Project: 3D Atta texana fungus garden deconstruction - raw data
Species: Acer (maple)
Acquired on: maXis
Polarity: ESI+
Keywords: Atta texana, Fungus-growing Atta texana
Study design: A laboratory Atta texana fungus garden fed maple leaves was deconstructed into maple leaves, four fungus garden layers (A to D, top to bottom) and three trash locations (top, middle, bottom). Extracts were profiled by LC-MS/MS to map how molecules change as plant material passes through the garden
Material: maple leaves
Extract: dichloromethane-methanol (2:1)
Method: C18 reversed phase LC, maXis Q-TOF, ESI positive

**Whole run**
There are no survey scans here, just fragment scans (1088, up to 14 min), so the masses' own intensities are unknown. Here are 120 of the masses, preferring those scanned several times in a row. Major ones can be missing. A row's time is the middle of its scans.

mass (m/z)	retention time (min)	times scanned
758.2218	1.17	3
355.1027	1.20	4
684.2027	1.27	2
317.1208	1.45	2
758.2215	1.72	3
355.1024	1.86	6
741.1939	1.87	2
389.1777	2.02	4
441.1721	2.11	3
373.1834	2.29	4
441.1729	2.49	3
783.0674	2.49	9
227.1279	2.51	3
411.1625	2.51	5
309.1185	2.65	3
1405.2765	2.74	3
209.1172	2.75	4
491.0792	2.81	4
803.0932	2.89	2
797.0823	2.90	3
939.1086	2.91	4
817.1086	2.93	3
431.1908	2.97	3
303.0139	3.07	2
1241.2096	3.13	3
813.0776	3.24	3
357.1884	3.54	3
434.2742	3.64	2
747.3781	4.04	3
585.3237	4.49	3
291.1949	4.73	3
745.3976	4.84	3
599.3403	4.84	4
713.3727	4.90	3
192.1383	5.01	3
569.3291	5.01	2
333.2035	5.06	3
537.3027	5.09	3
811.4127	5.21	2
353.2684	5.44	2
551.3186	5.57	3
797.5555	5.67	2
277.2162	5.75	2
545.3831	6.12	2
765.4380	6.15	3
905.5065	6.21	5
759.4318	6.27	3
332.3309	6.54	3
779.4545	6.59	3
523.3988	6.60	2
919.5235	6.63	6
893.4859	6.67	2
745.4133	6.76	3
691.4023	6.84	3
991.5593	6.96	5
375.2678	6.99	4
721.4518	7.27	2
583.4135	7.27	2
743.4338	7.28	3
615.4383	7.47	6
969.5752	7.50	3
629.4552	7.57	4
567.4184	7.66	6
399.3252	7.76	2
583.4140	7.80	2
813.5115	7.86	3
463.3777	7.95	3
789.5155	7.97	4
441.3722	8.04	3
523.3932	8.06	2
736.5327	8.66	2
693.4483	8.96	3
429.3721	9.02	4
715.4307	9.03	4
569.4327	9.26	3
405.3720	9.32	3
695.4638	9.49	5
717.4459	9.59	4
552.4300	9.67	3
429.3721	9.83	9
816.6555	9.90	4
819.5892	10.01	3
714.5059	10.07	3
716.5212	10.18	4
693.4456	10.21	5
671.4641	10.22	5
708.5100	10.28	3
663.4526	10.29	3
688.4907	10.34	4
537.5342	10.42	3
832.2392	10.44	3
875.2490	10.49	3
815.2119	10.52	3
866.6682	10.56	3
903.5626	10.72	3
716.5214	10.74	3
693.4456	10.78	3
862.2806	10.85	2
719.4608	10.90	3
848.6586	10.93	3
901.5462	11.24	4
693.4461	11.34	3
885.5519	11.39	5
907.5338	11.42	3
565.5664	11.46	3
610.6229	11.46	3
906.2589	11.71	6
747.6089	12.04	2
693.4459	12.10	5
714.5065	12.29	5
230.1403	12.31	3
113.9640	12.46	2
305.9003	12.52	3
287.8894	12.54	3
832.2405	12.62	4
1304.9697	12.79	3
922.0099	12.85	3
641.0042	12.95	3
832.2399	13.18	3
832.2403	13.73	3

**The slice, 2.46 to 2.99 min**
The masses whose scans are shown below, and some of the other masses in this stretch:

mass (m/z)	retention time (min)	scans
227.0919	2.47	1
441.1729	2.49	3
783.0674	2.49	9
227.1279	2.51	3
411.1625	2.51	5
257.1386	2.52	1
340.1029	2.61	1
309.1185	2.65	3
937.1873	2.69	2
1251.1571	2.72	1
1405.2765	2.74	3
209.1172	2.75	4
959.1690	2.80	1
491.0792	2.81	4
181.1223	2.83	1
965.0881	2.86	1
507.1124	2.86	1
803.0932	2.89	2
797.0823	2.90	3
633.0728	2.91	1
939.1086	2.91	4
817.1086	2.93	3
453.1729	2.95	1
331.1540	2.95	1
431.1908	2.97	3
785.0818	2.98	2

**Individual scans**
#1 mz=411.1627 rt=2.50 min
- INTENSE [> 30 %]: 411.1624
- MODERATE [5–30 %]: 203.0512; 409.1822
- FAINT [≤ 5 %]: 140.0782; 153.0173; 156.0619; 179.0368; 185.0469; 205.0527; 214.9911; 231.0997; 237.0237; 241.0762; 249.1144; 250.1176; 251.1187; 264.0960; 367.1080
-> Neutral losses: C6H12O6 to 231.0997. Ion formula probably C18H28NaO9+. This scan alone may not settle the call.

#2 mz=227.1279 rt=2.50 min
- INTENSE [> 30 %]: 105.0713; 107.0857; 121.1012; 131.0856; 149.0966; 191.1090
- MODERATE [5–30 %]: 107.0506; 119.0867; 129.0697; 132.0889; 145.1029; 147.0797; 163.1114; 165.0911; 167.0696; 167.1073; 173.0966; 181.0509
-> Neutral losses: 3 H2O to 173.0966, C2H4O2 to 167.1073, CH2O2 + H2O to 163.1114. Tentatively 12-hydroxyjasmonic acid, O=C(O)CC1CCC(=O)C1CC=CCCO (C12H18O4, [M+H]+). Likely class: Fatty Acyls.
Ranked candidates for C12H18O4 [M+H]+: 12-hydroxyjasmonic acid, O=C(O)CC1CCC(=O)C1CC=CCCO 0.53; 4'-hydroxyjasmonic acid, CC(O)C=CCC1C(=O)CCC1CC(=O)O 0.07; 8-hydroxyjasmonic acid, CCC=CC(O)C1C(=O)CCC1CC(=O)O 0.03; not listed 0.37

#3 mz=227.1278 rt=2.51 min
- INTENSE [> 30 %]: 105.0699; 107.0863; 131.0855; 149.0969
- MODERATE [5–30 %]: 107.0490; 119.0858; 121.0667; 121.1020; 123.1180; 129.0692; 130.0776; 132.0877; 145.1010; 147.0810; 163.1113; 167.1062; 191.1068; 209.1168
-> Fragments: 149.0969 C10H13O+, 131.0855 C10H11+, 107.0863 C8H11+. Tentative: 12-hydroxyjasmonic acid (C12H18O4, [M+H]+), O=C(O)CC1CCC(=O)C1CC=CCCO, or a close isomer. Class: Lipids and lipid-like molecules / Fatty Acyls.

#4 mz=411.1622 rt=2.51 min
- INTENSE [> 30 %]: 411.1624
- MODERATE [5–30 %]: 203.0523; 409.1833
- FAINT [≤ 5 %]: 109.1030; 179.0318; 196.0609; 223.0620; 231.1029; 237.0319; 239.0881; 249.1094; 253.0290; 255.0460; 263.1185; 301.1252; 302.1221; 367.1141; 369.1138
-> Neutral losses: C6H10O5 to 249.1094. Ion formula C18H28NaO9+; adduct and structure open. This scan alone may not settle the call.

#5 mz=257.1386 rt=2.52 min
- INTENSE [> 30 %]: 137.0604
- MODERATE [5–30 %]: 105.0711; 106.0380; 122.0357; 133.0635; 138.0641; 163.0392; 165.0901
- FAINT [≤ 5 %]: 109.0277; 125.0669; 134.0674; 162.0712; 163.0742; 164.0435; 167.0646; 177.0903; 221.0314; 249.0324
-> Ion formula probably C13H21O5+. This scan alone may not settle the call.

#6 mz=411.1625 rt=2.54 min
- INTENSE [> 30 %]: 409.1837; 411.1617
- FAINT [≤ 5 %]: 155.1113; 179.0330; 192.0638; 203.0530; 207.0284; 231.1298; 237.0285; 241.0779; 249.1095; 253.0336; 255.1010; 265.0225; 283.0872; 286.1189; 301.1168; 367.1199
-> Ion C18H28NaO9+, likely [M+Na]+ of C18H28O9; structure open.

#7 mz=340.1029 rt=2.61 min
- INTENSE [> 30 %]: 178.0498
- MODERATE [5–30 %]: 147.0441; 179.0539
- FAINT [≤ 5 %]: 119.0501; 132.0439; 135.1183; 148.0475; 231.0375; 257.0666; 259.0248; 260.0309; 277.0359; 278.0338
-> Ion C15H18NO8+, likely [M+H]+ of C15H17NO8; structure open.
Ranked candidates for C15H17NO8 [M+H]+: O=c1[nH]c2ccccc2c(O)c1OC1OC(CO)C(O)C(O)C1O (in silico) 0.06; O=c1[nH]c2ccccc2c(OC2OC(CO)C(O)C(O)C2O)c1O 0.05; not listed 0.89

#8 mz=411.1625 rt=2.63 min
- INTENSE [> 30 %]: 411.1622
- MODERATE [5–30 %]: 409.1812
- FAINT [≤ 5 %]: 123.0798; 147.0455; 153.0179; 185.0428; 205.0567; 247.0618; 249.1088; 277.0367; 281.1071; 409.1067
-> Ion C18H28NaO9+, likely [M+Na]+ of C18H28O9; structure open.

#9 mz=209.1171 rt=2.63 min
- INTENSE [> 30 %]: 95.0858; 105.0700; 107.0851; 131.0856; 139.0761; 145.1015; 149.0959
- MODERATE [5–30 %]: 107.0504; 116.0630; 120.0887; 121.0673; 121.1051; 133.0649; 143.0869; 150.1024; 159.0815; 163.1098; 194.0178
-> Peaks explained: 149.0959 C10H13O+, 131.0856 C10H11+, 105.0700 C8H9+, 95.0858 C7H11+. Ion formula C12H17O3+; adduct and structure open.

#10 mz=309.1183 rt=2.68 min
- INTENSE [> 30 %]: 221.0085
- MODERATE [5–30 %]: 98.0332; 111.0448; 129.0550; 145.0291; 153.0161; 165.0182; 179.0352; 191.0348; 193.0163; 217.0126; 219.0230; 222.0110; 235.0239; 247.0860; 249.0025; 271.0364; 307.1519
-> Neutral losses: C6H12O6 to 129.0550. By mass alone: 129.0550 C6H9O3+, 111.0448 C6H7O2+.

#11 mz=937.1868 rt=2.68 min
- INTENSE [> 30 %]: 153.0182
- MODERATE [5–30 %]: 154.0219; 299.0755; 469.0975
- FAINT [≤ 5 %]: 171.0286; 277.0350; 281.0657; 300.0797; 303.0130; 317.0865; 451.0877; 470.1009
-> Fragments: 469.0975 C20H21O13+, 299.0755 C13H15O8+, 153.0182 C7H5O4+. Ion formula C40H41O26+; adduct and structure open. Likely class: Benzene and substituted derivatives.

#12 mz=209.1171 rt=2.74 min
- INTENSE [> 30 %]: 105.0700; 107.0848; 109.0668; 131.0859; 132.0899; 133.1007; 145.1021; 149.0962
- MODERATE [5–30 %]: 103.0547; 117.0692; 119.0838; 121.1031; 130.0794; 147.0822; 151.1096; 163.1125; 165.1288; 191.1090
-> Ion formula C12H17O3+; adduct and structure open.

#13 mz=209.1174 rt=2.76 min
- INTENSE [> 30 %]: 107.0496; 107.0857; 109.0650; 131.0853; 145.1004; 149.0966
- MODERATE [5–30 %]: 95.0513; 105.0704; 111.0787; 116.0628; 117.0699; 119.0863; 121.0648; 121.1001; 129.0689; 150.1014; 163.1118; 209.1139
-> Assigned product ions: 149.0966 C10H13O+, 131.0853 C10H11+, 109.0650 C7H9O+. Ion formula C12H17O3+; adduct and structure open.

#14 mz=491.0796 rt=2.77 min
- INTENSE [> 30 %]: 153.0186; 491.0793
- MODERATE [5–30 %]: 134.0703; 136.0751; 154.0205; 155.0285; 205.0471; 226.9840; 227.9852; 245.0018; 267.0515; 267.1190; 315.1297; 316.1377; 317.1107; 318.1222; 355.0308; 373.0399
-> Ion formula probably C20H20NaO13+. Another ion of the same compound would help confirm this.

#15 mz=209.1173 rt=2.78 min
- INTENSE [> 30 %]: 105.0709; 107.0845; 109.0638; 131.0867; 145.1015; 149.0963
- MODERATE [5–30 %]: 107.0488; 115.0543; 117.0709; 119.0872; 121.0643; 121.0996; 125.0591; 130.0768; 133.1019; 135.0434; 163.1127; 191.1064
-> Neutral losses: H2O to 191.1064, CH2O2 to 163.1127, C2H4O2 to 149.0963, CH2O2 + H2O to 145.1015. Ion C12H17O3+, likely [M+H]+ of C12H16O3; structure open. This scan alone may not settle the call.

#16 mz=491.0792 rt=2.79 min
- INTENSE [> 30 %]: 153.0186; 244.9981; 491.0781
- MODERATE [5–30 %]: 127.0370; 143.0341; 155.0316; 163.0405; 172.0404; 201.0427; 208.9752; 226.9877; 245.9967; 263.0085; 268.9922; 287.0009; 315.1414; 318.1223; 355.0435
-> Ion formula probably C20H20NaO13+. Another ion of the same compound would help confirm this.

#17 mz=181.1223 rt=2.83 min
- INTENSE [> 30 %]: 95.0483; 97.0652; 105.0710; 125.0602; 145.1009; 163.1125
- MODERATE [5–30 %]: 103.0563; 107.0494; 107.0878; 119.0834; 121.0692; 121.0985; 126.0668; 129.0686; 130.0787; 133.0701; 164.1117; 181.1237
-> Neutral losses: H2O to 163.1125, 2 H2O to 145.1009, C4H8 to 125.0602. Ion C11H17O2+, likely [M+H]+ of C11H16O2; structure open.

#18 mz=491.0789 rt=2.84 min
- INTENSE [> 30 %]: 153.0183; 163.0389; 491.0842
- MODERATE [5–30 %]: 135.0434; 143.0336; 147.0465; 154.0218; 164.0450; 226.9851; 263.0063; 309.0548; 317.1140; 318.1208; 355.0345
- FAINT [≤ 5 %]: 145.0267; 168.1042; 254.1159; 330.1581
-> Ion formula probably C20H20NaO13+.

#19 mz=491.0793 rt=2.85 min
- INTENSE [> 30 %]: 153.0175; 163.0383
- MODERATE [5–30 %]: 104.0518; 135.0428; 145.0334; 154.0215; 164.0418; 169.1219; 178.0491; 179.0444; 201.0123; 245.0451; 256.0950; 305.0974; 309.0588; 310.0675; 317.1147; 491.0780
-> Ion formula C20H20NaO13+; adduct and structure open. Another ion of the same compound would help confirm this.

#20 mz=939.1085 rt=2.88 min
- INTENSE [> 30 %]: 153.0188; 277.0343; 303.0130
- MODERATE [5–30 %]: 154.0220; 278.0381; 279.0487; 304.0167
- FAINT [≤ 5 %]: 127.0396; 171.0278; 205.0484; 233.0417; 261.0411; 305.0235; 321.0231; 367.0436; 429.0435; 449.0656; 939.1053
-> Ion C41H31O26+, likely [M+H]+ of C41H30O26; structure open. Likely class: Tannins.
Ranked candidates for C41H30O26 [M+H]+: Tellimagrandin II, O=C(OC1OC2COC(=O)c3cc(O)c(O)c(O)c3-c3c(cc(O)c(O)c3O)C(=O)OC2C(OC(=O)c2cc(O)c(O)c(O)c2)C1OC(=O)c1cc(O)c(O)c(O)c1)c1cc(O)c(O)c(O)c1 0.24; O=C(OCC1OC(OC(=O)c2cc(O)c(O)c(O)c2)C2OC(=O)c3cc(O)c(O)c(O)c3-c3c(cc(O)c(O)c3O)C(=O)OC2C1OC(=O)c1cc(O)c(O)c(O)c1)c1cc(O)c(O)c(O)c1 0.03; not listed 0.73

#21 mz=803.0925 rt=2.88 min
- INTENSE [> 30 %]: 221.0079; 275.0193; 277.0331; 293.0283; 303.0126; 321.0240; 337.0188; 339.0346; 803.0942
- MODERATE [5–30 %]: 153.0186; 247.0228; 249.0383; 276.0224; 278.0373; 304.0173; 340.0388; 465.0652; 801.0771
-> Ion C34H27O23+, likely [M+H]+ of C34H26O23; structure open. Likely class: Tannins.

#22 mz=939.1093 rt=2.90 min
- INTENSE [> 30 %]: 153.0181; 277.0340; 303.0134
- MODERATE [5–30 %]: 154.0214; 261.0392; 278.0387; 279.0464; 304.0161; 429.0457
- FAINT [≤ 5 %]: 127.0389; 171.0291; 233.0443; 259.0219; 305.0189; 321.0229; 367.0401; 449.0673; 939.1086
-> Ion C41H31O26+, likely [M+H]+ of C41H30O26; structure open. Likely class: Tannins.
Ranked candidates for C41H30O26 [M+H]+: Tellimagrandin II, O=C(OC1OC2COC(=O)c3cc(O)c(O)c(O)c3-c3c(cc(O)c(O)c3O)C(=O)OC2C(OC(=O)c2cc(O)c(O)c(O)c2)C1OC(=O)c1cc(O)c(O)c(O)c1)c1cc(O)c(O)c(O)c1 0.24; O=C(OCC1OC(OC(=O)c2cc(O)c(O)c(O)c2)C2OC(=O)c3cc(O)c(O)c(O)c3-c3c(cc(O)c(O)c3O)C(=O)OC2C1OC(=O)c1cc(O)c(O)c(O)c1)c1cc(O)c(O)c(O)c1 0.03; not listed 0.73

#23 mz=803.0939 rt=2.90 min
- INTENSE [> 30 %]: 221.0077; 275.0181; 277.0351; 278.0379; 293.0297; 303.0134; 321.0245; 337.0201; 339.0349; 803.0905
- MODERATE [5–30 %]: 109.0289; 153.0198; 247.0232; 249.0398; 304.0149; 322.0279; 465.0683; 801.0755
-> Ion C34H27O23+, likely [M+H]+ of C34H26O23; structure open. Likely class: Tannins.

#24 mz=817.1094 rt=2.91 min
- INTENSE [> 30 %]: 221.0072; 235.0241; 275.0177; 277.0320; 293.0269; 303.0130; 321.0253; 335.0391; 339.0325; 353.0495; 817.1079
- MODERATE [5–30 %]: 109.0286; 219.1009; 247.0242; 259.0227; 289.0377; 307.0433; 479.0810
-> Fragments: 353.0495 C15H13O10+, 321.0253 C14H9O9+, 275.0177 C13H7O7+, 235.0241 C11H7O6+. Ion C35H29O23+, likely [M+H]+ of C35H28O23; structure open. Likely class: Tannins.

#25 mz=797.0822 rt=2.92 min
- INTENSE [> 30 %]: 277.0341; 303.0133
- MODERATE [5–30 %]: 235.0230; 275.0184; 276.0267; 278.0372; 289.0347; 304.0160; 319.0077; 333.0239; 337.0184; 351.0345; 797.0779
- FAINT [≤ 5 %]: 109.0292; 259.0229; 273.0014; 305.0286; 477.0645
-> Ion formula C35H25O22+; adduct and structure open. Likely class: Tannins.

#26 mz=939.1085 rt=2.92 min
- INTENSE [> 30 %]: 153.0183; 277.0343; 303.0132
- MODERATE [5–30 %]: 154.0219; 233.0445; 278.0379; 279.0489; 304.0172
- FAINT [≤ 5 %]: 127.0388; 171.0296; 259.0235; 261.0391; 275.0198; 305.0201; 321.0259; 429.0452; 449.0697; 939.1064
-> Ion C41H31O26+, likely [M+H]+ of C41H30O26; structure open.
Ranked candidates for C41H30O26 [M+H]+: Tellimagrandin II, O=C(OC1OC2COC(=O)c3cc(O)c(O)c(O)c3-c3c(cc(O)c(O)c3O)C(=O)OC2C(OC(=O)c2cc(O)c(O)c(O)c2)C1OC(=O)c1cc(O)c(O)c(O)c1)c1cc(O)c(O)c(O)c1 0.24; O=C(OCC1OC(OC(=O)c2cc(O)c(O)c(O)c2)C2OC(=O)c3cc(O)c(O)c(O)c3-c3c(cc(O)c(O)c3O)C(=O)OC2C1OC(=O)c1cc(O)c(O)c(O)c1)c1cc(O)c(O)c(O)c1 0.03; not listed 0.73

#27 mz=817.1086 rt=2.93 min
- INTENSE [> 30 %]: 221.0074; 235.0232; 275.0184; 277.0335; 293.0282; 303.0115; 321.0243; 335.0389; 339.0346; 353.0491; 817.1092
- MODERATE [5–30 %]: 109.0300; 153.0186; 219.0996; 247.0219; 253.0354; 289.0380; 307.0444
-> Ion C35H29O23+, likely [M+H]+ of C35H28O23; structure open. Likely class: Tannins.

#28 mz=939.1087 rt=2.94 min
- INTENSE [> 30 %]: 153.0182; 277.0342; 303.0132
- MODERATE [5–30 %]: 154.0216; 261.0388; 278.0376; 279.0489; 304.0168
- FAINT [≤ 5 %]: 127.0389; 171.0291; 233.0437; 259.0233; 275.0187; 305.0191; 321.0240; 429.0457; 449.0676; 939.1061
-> Ion C41H31O26+, likely [M+H]+ of C41H30O26; structure open.
Ranked candidates for C41H30O26 [M+H]+: Tellimagrandin II, O=C(OC1OC2COC(=O)c3cc(O)c(O)c(O)c3-c3c(cc(O)c(O)c3O)C(=O)OC2C(OC(=O)c2cc(O)c(O)c(O)c2)C1OC(=O)c1cc(O)c(O)c(O)c1)c1cc(O)c(O)c(O)c1 0.24; O=C(OCC1OC(OC(=O)c2cc(O)c(O)c(O)c2)C2OC(=O)c3cc(O)c(O)c(O)c3-c3c(cc(O)c(O)c3O)C(=O)OC2C1OC(=O)c1cc(O)c(O)c(O)c1)c1cc(O)c(O)c(O)c1 0.03; not listed 0.73

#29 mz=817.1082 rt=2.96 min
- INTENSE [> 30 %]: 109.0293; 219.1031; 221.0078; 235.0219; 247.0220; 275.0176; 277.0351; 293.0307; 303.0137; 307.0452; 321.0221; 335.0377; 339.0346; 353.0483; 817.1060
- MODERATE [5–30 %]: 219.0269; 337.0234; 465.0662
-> Assigned ions: 339.0346 C14H11O10+, 307.0452 C14H11O8+, 277.0351 C13H9O7+, 275.0176 C13H7O7+. Ion C35H29O23+, likely [M+H]+ of C35H28O23; structure open.

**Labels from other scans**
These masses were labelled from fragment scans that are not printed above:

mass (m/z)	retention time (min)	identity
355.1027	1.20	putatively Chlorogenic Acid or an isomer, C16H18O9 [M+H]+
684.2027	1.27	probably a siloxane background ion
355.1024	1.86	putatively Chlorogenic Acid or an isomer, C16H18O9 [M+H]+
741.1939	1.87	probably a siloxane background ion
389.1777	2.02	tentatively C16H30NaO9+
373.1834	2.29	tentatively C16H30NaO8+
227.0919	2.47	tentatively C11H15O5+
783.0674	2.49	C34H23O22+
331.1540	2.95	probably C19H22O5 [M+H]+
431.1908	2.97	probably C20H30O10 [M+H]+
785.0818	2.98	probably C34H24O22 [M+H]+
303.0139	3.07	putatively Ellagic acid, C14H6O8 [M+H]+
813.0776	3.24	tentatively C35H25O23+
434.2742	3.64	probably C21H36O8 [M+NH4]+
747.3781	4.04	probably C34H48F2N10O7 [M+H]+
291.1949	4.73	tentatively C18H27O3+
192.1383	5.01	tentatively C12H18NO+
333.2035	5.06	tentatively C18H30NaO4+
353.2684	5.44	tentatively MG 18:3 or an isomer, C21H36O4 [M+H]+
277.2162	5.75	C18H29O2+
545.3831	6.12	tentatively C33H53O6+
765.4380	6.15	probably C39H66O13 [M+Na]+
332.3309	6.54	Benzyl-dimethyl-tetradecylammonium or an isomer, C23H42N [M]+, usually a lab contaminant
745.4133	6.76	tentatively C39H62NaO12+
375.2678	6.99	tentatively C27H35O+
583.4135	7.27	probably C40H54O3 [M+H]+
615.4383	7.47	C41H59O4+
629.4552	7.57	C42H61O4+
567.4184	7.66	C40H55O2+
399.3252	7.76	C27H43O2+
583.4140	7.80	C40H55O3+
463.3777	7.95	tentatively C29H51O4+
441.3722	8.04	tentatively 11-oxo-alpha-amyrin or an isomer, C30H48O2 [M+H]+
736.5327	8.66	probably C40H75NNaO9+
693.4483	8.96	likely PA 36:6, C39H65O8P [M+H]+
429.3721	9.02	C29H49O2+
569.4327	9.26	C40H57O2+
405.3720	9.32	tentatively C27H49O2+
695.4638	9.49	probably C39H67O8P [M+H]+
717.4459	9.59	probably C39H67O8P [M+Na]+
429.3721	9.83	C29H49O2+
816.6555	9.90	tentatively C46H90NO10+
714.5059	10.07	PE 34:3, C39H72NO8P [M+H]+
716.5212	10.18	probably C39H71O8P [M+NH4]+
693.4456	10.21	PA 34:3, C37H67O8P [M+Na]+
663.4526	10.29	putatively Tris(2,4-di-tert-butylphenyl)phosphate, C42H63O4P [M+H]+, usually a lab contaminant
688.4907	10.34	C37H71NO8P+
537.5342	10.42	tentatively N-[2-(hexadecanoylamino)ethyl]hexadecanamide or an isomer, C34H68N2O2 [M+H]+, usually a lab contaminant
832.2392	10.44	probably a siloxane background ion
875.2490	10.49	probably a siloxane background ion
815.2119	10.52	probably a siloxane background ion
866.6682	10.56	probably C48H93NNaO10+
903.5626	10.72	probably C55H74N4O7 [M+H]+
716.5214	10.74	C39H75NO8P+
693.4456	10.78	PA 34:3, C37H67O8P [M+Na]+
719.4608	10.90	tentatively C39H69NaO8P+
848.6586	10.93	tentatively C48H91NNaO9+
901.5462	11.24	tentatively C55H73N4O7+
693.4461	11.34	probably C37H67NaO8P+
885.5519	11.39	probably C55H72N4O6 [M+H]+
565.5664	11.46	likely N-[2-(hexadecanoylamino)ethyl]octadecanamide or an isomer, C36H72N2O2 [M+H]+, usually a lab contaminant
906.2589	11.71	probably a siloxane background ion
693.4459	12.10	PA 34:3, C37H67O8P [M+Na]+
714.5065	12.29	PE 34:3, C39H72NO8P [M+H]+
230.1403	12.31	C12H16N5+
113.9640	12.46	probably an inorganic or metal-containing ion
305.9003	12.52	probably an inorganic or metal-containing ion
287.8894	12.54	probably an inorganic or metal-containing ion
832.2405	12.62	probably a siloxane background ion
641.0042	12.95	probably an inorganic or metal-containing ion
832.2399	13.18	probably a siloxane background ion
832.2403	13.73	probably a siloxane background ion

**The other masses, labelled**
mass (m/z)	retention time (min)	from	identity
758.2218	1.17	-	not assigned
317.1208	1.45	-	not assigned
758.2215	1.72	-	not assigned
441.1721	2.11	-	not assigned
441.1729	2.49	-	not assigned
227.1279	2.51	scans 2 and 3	tentatively 12-hydroxyjasmonic acid, C12H18O4 [M+H]+
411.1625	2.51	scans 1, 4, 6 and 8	probably C18H28O9 [M+Na]+
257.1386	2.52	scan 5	tentatively C13H21O5+
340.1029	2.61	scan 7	probably C15H17NO8 [M+H]+
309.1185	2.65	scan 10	not assigned
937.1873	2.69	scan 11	C40H41O26+
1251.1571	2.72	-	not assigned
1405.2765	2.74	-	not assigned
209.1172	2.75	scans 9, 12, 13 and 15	probably C12H16O3 [M+H]+
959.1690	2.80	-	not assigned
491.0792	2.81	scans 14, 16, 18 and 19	tentatively C20H20NaO13+
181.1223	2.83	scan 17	probably C11H16O2 [M+H]+
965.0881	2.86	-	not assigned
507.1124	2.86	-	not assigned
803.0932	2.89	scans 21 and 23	probably C34H26O23 [M+H]+
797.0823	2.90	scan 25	C35H25O22+
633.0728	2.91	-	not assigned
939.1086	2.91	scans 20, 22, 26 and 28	probably C41H30O26 [M+H]+
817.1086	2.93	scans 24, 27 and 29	probably C35H28O23 [M+H]+
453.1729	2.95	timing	probably [M+Na]+ of the molecule that gives 431.1908 (C20H30O10)
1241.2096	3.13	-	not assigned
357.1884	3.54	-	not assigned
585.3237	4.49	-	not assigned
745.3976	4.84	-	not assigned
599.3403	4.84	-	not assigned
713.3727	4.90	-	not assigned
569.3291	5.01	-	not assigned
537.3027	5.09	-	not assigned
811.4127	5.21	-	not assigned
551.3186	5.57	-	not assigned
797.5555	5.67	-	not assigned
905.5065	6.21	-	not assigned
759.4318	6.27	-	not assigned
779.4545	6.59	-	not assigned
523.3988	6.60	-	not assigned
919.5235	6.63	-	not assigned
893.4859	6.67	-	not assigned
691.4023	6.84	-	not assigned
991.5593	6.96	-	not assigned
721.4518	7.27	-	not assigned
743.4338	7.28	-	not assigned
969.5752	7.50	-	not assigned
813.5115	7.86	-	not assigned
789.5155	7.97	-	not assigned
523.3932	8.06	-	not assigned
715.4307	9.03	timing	probably [M+Na]+ of the molecule that gives 693.4483 (likely PA 36:6)
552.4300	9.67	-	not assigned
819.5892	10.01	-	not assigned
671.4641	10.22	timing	probably [M+H]+ of the molecule that gives 693.4456 (PA 34:3)
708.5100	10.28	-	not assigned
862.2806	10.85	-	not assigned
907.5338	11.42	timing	probably [M+Na]+ of the molecule that gives 885.5519 (C55H72N4O6)
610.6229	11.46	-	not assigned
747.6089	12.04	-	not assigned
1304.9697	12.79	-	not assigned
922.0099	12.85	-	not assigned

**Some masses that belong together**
- At 2.97 min, 2 masses probably come from one molecule, C20H30O10: 431.1908 [M+H]+ and 453.1729 [M+Na]+.
- At 8.96 min, 2 masses probably come from one molecule, likely PA 36:6 (C39H65O8P): 693.4483 [M+H]+ and 715.4307 [M+Na]+.
- At 10.21 min, 2 masses probably come from one molecule, PA 34:3 (C37H67O8P): 693.4456 [M+Na]+ and 671.4641 [M+H]+.
- At 11.39 min, 2 masses probably come from one molecule, C55H72N4O6: 885.5519 [M+H]+ and 907.5338 [M+Na]+.